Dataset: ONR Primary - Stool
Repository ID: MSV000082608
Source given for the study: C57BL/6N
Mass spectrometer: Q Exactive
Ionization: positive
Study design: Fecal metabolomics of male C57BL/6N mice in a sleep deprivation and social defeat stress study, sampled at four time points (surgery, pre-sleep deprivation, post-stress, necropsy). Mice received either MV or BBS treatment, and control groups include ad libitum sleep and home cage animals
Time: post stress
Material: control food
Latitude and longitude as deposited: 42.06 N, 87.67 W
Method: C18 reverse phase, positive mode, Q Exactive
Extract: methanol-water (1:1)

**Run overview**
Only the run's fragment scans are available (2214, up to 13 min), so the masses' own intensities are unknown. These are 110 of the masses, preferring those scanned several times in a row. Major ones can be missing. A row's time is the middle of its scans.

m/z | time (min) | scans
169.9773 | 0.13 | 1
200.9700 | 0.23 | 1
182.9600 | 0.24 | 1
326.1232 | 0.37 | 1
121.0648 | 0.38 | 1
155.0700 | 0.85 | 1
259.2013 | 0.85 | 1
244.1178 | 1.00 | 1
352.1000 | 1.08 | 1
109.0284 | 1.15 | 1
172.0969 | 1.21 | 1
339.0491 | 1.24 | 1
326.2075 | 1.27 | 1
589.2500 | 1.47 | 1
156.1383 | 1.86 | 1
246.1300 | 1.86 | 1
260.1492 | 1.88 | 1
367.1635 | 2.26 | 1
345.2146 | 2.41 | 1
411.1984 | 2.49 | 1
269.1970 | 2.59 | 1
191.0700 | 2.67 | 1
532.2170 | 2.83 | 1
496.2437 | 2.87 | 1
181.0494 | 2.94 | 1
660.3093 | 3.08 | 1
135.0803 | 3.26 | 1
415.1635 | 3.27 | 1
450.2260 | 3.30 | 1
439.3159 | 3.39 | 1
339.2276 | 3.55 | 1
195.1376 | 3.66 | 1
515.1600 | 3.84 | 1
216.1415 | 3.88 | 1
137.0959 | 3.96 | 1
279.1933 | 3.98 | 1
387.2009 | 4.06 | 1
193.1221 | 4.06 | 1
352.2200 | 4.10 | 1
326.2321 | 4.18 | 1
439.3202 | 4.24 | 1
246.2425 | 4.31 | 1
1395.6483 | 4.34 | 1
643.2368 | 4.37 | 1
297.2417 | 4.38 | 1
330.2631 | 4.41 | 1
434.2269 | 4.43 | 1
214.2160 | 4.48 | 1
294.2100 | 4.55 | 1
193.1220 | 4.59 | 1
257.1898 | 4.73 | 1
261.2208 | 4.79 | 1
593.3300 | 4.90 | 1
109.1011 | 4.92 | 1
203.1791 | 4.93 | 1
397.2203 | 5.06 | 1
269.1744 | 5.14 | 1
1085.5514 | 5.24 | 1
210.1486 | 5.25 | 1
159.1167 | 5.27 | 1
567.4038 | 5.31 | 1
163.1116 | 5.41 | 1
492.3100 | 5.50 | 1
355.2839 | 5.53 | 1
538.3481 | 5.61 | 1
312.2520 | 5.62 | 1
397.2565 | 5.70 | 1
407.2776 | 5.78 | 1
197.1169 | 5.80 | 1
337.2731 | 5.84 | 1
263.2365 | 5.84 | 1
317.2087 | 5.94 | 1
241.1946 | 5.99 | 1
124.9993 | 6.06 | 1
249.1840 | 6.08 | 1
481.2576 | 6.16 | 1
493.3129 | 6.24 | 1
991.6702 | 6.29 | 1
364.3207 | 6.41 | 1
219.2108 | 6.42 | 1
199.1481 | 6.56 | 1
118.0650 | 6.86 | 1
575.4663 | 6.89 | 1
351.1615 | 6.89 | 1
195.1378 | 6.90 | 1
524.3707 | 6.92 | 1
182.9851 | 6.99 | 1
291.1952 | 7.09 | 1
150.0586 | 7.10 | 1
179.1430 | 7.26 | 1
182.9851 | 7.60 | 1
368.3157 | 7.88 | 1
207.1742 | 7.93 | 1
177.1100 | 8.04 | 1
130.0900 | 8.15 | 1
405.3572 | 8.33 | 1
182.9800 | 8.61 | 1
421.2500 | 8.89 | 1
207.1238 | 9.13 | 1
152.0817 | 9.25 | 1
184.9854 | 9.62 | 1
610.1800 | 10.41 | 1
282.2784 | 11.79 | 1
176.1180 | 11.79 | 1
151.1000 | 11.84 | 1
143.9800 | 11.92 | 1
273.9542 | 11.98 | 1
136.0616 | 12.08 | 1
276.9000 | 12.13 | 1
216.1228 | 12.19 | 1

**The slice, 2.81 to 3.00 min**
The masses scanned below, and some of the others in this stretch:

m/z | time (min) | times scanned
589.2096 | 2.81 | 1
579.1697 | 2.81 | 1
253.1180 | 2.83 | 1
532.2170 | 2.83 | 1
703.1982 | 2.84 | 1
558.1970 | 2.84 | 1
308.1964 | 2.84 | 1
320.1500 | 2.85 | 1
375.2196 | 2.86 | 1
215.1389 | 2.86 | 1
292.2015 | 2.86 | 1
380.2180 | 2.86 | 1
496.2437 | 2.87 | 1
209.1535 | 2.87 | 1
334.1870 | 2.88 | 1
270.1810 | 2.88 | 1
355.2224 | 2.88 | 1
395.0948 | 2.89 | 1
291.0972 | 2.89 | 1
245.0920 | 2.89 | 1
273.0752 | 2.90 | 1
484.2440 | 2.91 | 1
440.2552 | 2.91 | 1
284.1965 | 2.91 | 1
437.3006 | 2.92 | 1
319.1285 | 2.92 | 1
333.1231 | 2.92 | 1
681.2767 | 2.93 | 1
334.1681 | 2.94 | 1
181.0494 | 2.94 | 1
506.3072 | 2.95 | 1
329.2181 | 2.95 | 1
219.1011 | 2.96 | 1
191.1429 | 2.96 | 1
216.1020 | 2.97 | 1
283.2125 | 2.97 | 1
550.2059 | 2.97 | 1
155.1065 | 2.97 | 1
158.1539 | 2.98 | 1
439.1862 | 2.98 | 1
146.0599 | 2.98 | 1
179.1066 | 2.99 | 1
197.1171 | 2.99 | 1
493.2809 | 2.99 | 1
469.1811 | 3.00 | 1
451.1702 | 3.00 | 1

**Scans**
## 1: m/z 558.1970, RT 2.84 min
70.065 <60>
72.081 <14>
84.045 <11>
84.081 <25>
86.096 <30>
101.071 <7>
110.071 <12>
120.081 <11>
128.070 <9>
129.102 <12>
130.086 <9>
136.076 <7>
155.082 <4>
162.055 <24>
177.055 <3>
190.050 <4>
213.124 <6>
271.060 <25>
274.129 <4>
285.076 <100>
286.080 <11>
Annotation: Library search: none. Formula: undetermined. By mass alone: 136.076 C8H10NO+, 130.086 C6H12NO2+, 129.102 C6H13N2O+, 128.070 C6H10NO2+, 120.081 C8H10N+, 110.071 C5H8N3+, 101.071 C4H9N2O+, 86.096 C5H12N+, 84.081 C5H10N+, 84.045 C4H6NO+, 72.081 C4H10N+, 70.065 C4H8N+. Possible markers: 86.096 (leucine or isoleucine immonium), 84.081 (lysine or pipecolate immonium), 70.065 (proline immonium).

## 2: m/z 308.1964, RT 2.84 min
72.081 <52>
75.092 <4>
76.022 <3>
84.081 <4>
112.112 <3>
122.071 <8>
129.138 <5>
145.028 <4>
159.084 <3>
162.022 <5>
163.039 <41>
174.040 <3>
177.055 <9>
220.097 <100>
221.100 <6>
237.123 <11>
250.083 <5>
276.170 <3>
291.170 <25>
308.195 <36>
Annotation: Ion formula C16H26N3O3+; adduct and structure open.
Annotated peaks:
- 308.195 = C16H26N3O3+ precursor
- 291.170 = C16H23N2O3+ (NH3 lost)
- 237.123 = C12H17N2O3+ (C4H9N lost)
- 220.097 = C12H14NO3+ (C4H12N2 lost)
- 177.055 = C10H9O3+
- 163.039 = C9H7O3+
- 145.028 = C9H5O2+
- 129.138 = C7H17N2+
- 122.071 = C6H8N3+
- 72.081 = C4H10N+

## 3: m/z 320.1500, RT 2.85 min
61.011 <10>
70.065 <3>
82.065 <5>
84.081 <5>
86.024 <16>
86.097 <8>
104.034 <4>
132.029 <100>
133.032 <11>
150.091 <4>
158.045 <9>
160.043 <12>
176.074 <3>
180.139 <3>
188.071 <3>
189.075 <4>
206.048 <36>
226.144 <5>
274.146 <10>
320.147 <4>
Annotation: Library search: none. Formula: undetermined. By mass alone: 158.045 C6H8NO4+, 86.097 C5H12N+, 86.024 C3H4NO2+, 82.065 C5H8N+.

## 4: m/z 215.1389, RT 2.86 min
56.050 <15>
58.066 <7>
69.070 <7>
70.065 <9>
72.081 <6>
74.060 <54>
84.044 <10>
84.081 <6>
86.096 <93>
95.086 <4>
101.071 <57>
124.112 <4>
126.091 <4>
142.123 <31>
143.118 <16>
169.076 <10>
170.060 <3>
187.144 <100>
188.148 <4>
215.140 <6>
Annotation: Ion formula C10H19N2O3+; adduct and structure open.
Annotated peaks:
- 215.140 = C10H19N2O3+ precursor
- 187.144 = C9H19N2O2+ (CO lost)
- 143.118 = C7H15N2O+ (C3H4O2 lost)
- 142.123 = C8H16NO+ (C2H3NO2 lost)
- 101.071 = C4H9N2O+
- 86.096 = C5H12N+
- 84.081 = C5H10N+
- 84.044 = C4H6NO+
- 74.060 = C3H8NO+
- 72.081 = C4H10N+
- 70.065 = C4H8N+
- 69.070 = C5H9+
- 58.066 = C3H8N+
- 56.050 = C3H6N+

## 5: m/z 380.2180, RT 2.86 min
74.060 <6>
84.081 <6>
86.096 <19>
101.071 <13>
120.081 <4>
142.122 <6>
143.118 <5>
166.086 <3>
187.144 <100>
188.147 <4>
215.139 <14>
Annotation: Ion C19H30N3O5+, likely [M+H]+ of C19H29N3O5; structure open. Class: Polypeptides.
Chance of each structure for C19H29N3O5 [M+H]+:
- Thr-Ile-Phe, CCC(C)C(NC(=O)C(N)C(C)O)C(=O)NC(Cc1ccccc1)C(=O)O: 44%
- Thr-Leu-Phe, CC(C)CC(NC(=O)C(N)C(C)O)C(=O)NC(Cc1ccccc1)C(=O)O: 7%
- not listed: 49%
Annotated peaks:
- 215.139 = C10H19N2O3+
- 187.144 = C9H19N2O2+
- 143.118 = C7H15N2O+
- 142.122 = C8H16NO+
- 120.081 = C8H10N+
- 101.071 = C4H9N2O+
- 86.096 = C5H12N+
- 84.081 = C5H10N+
- 74.060 = C3H8NO+

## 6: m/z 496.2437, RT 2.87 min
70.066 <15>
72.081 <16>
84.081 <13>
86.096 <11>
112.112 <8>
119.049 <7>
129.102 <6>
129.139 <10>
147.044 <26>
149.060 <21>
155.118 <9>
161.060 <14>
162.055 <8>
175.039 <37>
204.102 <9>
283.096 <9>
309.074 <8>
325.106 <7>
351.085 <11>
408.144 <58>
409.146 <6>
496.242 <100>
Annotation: Ion C27H34N3O6+, likely [M+H]+ of C27H33N3O6; structure open.
Annotated peaks:
- 496.242 = C27H34N3O6+ precursor
- 408.144 = C23H22NO6+ (C4H12N2 lost)
- 325.106 = C19H17O5+
- 309.074 = C16H11N3O4+•
- 283.096 = C17H15O4+
- 204.102 = C12H14NO2+
- 175.039 = C10H7O3+
- 162.055 = C9H8NO2+
- 161.060 = C10H9O2+
- 155.118 = C8H15N2O+
- 149.060 = C9H9O2+
- 147.044 = C9H7O2+
- 129.139 = C7H17N2+
- 129.102 = C6H13N2O+
- 119.049 = C8H7O+
- 112.112 = C7H14N+
- 86.096 = C5H12N+
- 84.081 = C5H10N+
- 72.081 = C4H10N+
- 70.066 = C4H8N+

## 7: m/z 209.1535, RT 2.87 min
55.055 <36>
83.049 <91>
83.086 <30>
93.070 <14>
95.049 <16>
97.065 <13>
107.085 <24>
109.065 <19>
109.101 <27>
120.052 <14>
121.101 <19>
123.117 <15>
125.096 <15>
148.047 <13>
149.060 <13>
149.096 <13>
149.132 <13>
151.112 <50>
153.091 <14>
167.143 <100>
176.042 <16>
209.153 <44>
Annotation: Ion formula C13H21O2+; adduct and structure open.
Annotated peaks:
- 209.153 = C13H21O2+ precursor
- 167.143 = C11H19O+ (C2H2O lost)
- 153.091 = C9H13O2+ (C4H8 lost)
- 151.112 = C10H15O+ (C3H6O lost)
- 149.132 = C11H17+ (C2H4O2 lost)
- 149.096 = C10H13O+ (C3H8O lost)
- 125.096 = C8H13O+ (C5H8O lost)
- 123.117 = C9H15+ (C4H6O2 lost)
- 121.101 = C9H13+ (C4H8O2 lost)
- 109.101 = C8H13+
- 109.065 = C7H9O+
- 107.085 = C8H11+
- 97.065 = C6H9O+
- 95.049 = C6H7O+
- 93.070 = C7H9+
- 83.086 = C6H11+
- 83.049 = C5H7O+
- 55.055 = C4H7+

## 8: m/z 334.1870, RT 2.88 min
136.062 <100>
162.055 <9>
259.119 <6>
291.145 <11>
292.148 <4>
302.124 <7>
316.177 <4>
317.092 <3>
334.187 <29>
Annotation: Ion C16H24N5O3+, likely [M+H]+ of C16H23N5O3; structure open.
Chance of each structure for C16H23N5O3 [M+H]+:
- O=C(O)CCCCCCCCCC(=O)Nc1ncnc2nc[nH]c12 (in silico): 22%
- not listed: 78%
Annotated peaks:
- 334.187 = C16H24N5O3+ precursor
- 291.145 = C14H19N4O3+ (C2H5N lost)
- 259.119 = C13H15N4O2+ (C3H9NO lost)
- 162.055 = C9H8NO2+
- 136.062 = C5H6N5+

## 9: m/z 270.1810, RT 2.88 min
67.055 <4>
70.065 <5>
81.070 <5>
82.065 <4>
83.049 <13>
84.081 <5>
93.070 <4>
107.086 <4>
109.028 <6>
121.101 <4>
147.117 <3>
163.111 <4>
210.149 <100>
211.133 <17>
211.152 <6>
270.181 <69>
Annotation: Tentative composition C13H24N3O3+. The call may need more than this one scan.
Annotated peaks:
- 270.181 = C13H24N3O3+ precursor
- 211.133 = C12H19O3+ (CH5N3 lost)
- 210.149 = C12H20NO2+ (CH4N2O lost)
- 121.101 = C9H13+
- 109.028 = C6H5O2+
- 93.070 = C7H9+
- 84.081 = C5H10N+
- 83.049 = C5H7O+
- 82.065 = C5H8N+
- 81.070 = C6H9+
- 70.065 = C4H8N+
- 67.055 = C5H7+

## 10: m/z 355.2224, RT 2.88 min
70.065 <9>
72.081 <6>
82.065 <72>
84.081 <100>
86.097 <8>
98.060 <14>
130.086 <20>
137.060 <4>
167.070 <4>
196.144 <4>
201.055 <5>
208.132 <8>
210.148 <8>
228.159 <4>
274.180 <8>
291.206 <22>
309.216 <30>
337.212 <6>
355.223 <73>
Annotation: Tentative composition C18H31N2O5+. Another ion of the same compound would help confirm this.
Annotated peaks:
- 355.223 = C18H31N2O5+ precursor
- 337.212 = C18H29N2O4+ (H2O lost)
- 309.216 = C17H29N2O3+ (CH2O2 lost)
- 291.206 = C17H27N2O2+ (CH2O2 + H2O lost)
- 274.180 = C17H24NO2+
- 228.159 = C12H22NO3+
- 210.148 = C12H20NO2+
- 208.132 = C12H18NO2+
- 137.060 = C8H9O2+
- 130.086 = C6H12NO2+
- 98.060 = C5H8NO+
- 86.097 = C5H12N+
- 84.081 = C5H10N+
- 82.065 = C5H8N+
- 72.081 = C4H10N+
- 70.065 = C4H8N+

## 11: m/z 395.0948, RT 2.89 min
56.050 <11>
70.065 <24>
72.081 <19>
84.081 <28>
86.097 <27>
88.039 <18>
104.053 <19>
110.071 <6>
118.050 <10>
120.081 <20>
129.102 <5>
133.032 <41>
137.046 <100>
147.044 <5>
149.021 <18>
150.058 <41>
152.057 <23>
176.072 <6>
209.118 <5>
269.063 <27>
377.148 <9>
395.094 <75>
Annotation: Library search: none. Formula: undetermined. By mass alone: 137.046 C5H5N4O+, 120.081 C8H10N+, 118.050 C4H8NO3+, 110.071 C5H8N3+, 88.039 C3H6NO2+, 86.097 C5H12N+, 84.081 C5H10N+, 72.081 C4H10N+, 70.065 C4H8N+, 56.050 C3H6N+. Possible markers: 120.081 (phenylalanine immonium), 86.097 (leucine or isoleucine immonium), 84.081 (lysine or pipecolate immonium).

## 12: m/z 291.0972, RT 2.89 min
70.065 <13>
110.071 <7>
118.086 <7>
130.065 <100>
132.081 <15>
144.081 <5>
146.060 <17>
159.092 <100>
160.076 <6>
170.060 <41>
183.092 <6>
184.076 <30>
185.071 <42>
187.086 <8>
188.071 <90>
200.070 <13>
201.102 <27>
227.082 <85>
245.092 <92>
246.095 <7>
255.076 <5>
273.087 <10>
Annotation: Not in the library, but it fragments like 3-hydroxypropionyl tryptophan (O=C(CCO)NC(Cc1c[nH]c2ccccc12)C(=O)O) offset by +13.9793 = +O -H2. Likely C14H14N2O5, observed as [M+H]+. The link is tentative.
Annotated peaks:
- 273.087 = C14H13N2O4+ (H2O lost)
- 255.076 = C14H11N2O3+ (2 H2O lost)
- 245.092 = C13H13N2O3+ (CH2O2 lost)
- 227.082 = C13H11N2O2+ (CH2O2 + H2O lost)
- 188.071 = C11H10NO2+
- 187.086 = C11H11N2O+
- 184.076 = C12H10NO+
- 170.060 = C11H8NO+
- 160.076 = C10H10NO+
- 159.092 = C10H11N2+
- 146.060 = C9H8NO+
- 144.081 = C10H10N+
- 132.081 = C9H10N+
- 130.065 = C9H8N+

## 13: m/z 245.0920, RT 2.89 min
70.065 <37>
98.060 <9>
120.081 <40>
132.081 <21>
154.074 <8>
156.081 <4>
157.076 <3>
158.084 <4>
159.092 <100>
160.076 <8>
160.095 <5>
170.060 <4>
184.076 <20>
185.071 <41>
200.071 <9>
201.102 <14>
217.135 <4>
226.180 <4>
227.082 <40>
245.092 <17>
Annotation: Ion formula C13H13N2O3+; adduct and structure open.
Annotated peaks:
- 245.092 = C13H13N2O3+ precursor
- 227.082 = C13H11N2O2+ (H2O lost)
- 201.102 = C12H13N2O+ (CO2 lost)
- 200.071 = C12H10NO2+ (CH3NO lost)
- 185.071 = C11H9N2O+ (C2H4O2 lost)
- 184.076 = C12H10NO+ (CH3NO2 lost)
- 170.060 = C11H8NO+ (C2H5NO2 lost)
- 160.076 = C10H10NO+ (C3H3NO2 lost)
- 159.092 = C10H11N2+ (C3H2O3 lost)
- 132.081 = C9H10N+
- 120.081 = C8H10N+
- 98.060 = C5H8NO+
- 70.065 = C4H8N+

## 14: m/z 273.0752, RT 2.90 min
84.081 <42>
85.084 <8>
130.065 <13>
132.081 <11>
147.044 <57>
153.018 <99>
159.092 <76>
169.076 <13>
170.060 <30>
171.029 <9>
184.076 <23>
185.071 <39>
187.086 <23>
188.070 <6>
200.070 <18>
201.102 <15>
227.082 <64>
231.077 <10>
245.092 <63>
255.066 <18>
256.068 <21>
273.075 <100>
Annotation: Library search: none. Formula: undetermined. By mass alone: 171.029 C7H7O5+, 130.065 C9H8N+, 84.081 C5H10N+. Possible markers: 84.081 (lysine or pipecolate immonium).

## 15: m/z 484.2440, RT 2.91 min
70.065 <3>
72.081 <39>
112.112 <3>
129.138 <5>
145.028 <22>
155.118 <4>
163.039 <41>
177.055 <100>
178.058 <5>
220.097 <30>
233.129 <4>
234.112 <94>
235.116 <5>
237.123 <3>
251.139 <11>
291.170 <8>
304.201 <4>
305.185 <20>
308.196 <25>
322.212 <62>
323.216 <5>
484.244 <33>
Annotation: Level 3: related to the [M+H]+ ion of Coumaroyl,Caffeoyl-spermidine, O=C(C=Cc1ccc(O)c(O)c1)NCCCCNCCCNC(=O)C=Cc1ccc(O)cc1, with +CH2O (+30.0106 Da). Likely C26H33N3O6, observed as [M+H]+. Treat the relationship as a lead only.
Annotated peaks:
- 484.244 = C26H34N3O6+ precursor
- 322.212 = C17H28N3O3+
- 308.196 = C16H26N3O3+
- 305.185 = C17H25N2O3+
- 234.112 = C13H16NO3+
- 220.097 = C12H14NO3+
- 177.055 = C10H9O3+
- 163.039 = C9H7O3+

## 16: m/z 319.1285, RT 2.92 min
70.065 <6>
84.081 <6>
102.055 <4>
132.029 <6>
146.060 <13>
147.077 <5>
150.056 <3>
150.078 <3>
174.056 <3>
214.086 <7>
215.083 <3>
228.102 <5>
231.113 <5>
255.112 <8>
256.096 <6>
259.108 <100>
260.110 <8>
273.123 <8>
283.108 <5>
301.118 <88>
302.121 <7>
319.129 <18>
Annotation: Ion formula C16H19N2O5+; adduct and structure open.
Annotated peaks:
- 319.129 = C16H19N2O5+ precursor
- 301.118 = C16H17N2O4+ (H2O lost)
- 283.108 = C16H15N2O3+ (2 H2O lost)
- 273.123 = C15H17N2O3+ (CH2O2 lost)
- 259.108 = C14H15N2O3+ (C2H4O2 lost)
- 256.096 = C15H14NO3+ (CH5NO2 lost)
- 255.112 = C15H15N2O2+ (CH2O2 + H2O lost)
- 231.113 = C13H15N2O2+ (C3H4O3 lost)
- 228.102 = C14H14NO2+ (C2H5NO3 lost)
- 214.086 = C13H12NO2+
- 147.077 = C5H11N2O3+
- 146.060 = C9H8NO+
- 132.029 = C4H6NO4+
- 84.081 = C5H10N+
- 70.065 = C4H8N+

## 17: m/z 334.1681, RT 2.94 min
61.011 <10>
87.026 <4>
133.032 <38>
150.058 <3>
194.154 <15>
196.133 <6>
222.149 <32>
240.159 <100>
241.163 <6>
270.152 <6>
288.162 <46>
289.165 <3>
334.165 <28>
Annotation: Ion C15H28NO5S+, likely [M+H]+ of C15H27NO5S; structure open. Class: Carboxylic acids and derivatives.
Chance of each structure for C15H27NO5S [M+H]+:
- CSCCC(NC(=O)CCCCCCCCC(=O)O)C(=O)O (in silico): 20%
- not listed: 80%
Annotated peaks:
- 334.165 = C15H28NO5S+ precursor
- 288.162 = C14H26NO3S+ (CH2O2 lost)
- 270.152 = C14H24NO2S+ (CH2O2 + H2O lost)
- 240.159 = C13H22NO3+ (C2H6O2S lost)
- 222.149 = C13H20NO2+
- 196.133 = C11H18NO2+
- 194.154 = C12H20NO+
- 133.032 = C5H9O2S+
- 61.011 = C2H5S+

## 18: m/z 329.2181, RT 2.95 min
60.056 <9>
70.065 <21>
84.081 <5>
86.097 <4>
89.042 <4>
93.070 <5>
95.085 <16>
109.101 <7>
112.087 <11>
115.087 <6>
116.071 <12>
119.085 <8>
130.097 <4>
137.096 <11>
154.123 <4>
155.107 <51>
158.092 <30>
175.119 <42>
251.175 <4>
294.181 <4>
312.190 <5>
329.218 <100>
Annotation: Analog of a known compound (CCCC=CC(=O)NC(CCCNC(=N)N)C(=O)O); mass difference +58.0419, +C3H6O. That gives C15H28N4O4 ([M+H]+). Treat the relationship as a lead only.
Annotated peaks:
- 329.218 = C15H29N4O4+ precursor
- 251.175 = C14H23N2O2+ (CH6N2O2 lost)
- 175.119 = C6H15N4O2+
- 158.092 = C6H12N3O2+
- 155.107 = C9H15O2+
- 137.096 = C9H13O+
- 130.097 = C5H12N3O+
- 116.071 = C5H10NO2+
- 115.087 = C5H11N2O+
- 112.087 = C5H10N3+
- 86.097 = C5H12N+
- 84.081 = C5H10N+
- 70.065 = C4H8N+

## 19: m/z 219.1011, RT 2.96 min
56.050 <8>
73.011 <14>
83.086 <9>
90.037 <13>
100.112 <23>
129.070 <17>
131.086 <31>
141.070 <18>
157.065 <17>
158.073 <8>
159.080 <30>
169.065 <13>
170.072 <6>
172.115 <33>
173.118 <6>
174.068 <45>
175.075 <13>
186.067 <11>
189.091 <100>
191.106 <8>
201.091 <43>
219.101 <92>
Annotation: Ion formula C13H15O3+; adduct and structure open.
Annotated peaks:
- 219.101 = C13H15O3+ precursor
- 201.091 = C13H13O2+ (H2O lost)
- 191.106 = C12H15O2+ (CO lost)
- 189.091 = C12H13O2+ (CH2O lost)
- 186.067 = C12H10O2+•
- 175.075 = C11H11O2+ (C2H4O lost)
- 174.068 = C11H10O2+•
- 169.065 = C12H9O+
- 159.080 = C11H11O+ (C2H4O2 lost)
- 157.065 = C11H9O+ (C2H6O2 lost)
- 141.070 = C11H9+ (C2H6O3 lost)
- 131.086 = C10H11+ (C3H4O3 lost)
- 129.070 = C10H9+ (C3H6O3 lost)
- 83.086 = C6H11+

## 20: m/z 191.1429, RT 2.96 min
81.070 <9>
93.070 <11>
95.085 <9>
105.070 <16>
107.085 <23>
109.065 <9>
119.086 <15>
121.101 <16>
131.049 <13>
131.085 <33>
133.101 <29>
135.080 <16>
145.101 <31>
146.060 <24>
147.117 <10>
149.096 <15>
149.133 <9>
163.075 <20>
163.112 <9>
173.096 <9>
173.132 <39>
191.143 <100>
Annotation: Ion formula C13H19O+; adduct and structure open.
Annotated peaks:
- 191.143 = C13H19O+ precursor
- 173.132 = C13H17+ (H2O lost)
- 163.112 = C11H15O+ (C2H4 lost)
- 149.133 = C11H17+ (C2H2O lost)
- 149.096 = C10H13O+ (C3H6 lost)
- 147.117 = C11H15+ (C2H4O lost)
- 145.101 = C11H13+ (C2H6O lost)
- 135.080 = C9H11O+ (C4H8 lost)
- 133.101 = C10H13+ (C3H6O lost)
- 131.085 = C10H11+ (C3H8O lost)
- 121.101 = C9H13+ (C4H6O lost)
- 119.086 = C9H11+ (C4H8O lost)
- 109.065 = C7H9O+ (C6H10 lost)
- 107.085 = C8H11+ (C5H8O lost)
- 105.070 = C8H9+ (C5H10O lost)
- 95.085 = C7H11+ (C6H8O lost)
- 93.070 = C7H9+ (C6H10O lost)
- 81.070 = C6H9+

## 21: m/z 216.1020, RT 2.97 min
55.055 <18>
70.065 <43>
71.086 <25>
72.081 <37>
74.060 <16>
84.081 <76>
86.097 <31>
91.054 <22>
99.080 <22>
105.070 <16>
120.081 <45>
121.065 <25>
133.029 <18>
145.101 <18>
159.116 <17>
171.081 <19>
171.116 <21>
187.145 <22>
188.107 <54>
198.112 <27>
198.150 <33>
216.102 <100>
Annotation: Ion formula C13H14NO2+; adduct and structure open.
Annotated peaks:
- 216.102 = C13H14NO2+ precursor
- 188.107 = C12H14NO+ (CO lost)
- 171.081 = C12H11O+ (CH3NO lost)
- 145.101 = C11H13+ (C2HNO2 lost)
- 133.029 = C8H5O2+ (C5H9N lost)
- 121.065 = C8H9O+ (C5H5NO lost)
- 120.081 = C8H10N+ (C5H4O2 lost)
- 105.070 = C8H9+
- 91.054 = C7H7+
- 84.081 = C5H10N+
- 74.060 = C3H8NO+
- 70.065 = C4H8N+
- 55.055 = C4H7+

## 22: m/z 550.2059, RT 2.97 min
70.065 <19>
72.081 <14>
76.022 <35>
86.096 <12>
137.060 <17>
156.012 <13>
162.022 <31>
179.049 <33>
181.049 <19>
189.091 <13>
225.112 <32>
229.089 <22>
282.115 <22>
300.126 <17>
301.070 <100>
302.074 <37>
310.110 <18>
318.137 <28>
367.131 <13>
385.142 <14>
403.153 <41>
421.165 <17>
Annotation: Ion C22H36N3O11S+, likely [M+H]+ of C22H35N3O11S; structure open. Class: Carboxylic acids and derivatives.
Annotated peaks:
- 421.165 = C17H29N2O8S+
- 403.153 = C17H27N2O7S+
- 385.142 = C17H25N2O6S+
- 367.131 = C17H23N2O5S+
- 318.137 = C14H24NO5S+
- 310.110 = C15H20NO4S+
- 300.126 = C14H22NO4S+
- 282.115 = C14H20NO3S+
- 229.089 = C11H17O3S+
- 225.112 = C12H17O4+
- 189.091 = C12H13O2+
- 181.049 = C9H9O4+
- 162.022 = C5H8NO3S+
- 156.012 = C6H6NO2S+
- 137.060 = C8H9O2+
- 86.096 = C5H12N+
- 76.022 = C2H6NS+
- 72.081 = C4H10N+
- 70.065 = C4H8N+

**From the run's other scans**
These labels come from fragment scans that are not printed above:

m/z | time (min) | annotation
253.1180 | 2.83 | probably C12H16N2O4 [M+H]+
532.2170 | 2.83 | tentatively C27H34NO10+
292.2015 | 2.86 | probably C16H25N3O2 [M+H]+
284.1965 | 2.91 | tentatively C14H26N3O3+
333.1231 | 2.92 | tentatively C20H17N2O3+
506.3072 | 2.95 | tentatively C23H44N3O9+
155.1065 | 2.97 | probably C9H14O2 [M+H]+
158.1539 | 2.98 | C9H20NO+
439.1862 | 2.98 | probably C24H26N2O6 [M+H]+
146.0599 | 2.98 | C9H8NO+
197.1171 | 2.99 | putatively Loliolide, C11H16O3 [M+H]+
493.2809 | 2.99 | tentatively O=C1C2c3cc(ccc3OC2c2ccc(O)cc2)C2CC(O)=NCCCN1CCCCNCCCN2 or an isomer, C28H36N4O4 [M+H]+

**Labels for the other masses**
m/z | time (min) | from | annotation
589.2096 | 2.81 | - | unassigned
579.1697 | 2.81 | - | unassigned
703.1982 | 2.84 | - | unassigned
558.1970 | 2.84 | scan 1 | unassigned
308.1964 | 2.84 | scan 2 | C16H26N3O3+
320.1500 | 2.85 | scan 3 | unassigned
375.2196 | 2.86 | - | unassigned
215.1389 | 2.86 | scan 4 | C10H19N2O3+
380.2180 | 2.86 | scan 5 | probably C19H29N3O5 [M+H]+
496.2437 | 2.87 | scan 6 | probably C27H33N3O6 [M+H]+
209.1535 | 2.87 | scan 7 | C13H21O2+
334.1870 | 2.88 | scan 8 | probably C16H23N5O3 [M+H]+
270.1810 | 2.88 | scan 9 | tentatively C13H24N3O3+
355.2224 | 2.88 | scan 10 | tentatively C18H31N2O5+
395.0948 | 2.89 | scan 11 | unassigned
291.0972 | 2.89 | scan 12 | probably C14H14N2O5 [M+H]+
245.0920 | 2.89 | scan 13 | C13H13N2O3+
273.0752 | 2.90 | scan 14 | unassigned
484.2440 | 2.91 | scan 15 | probably C26H33N3O6 [M+H]+
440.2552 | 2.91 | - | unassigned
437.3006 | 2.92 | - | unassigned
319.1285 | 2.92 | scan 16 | C16H19N2O5+
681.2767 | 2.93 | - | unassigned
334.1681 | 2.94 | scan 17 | probably C15H27NO5S [M+H]+
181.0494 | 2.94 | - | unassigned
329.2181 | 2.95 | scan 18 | probably C15H28N4O4 [M+H]+
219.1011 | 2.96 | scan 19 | C13H15O3+
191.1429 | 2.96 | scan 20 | C13H19O+
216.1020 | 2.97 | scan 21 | C13H14NO2+
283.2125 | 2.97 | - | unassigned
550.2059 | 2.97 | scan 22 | probably C22H35N3O11S [M+H]+
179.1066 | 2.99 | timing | probably [M+H-H2O]+ of the molecule that gives 197.1171 (putatively Loliolide)
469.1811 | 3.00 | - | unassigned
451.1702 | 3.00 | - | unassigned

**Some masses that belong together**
- At 2.99 min, 2 masses probably come from one molecule, putatively Loliolide (C11H16O3): 197.1171 [M+H]+ and 179.1066 [M+H-H2O]+.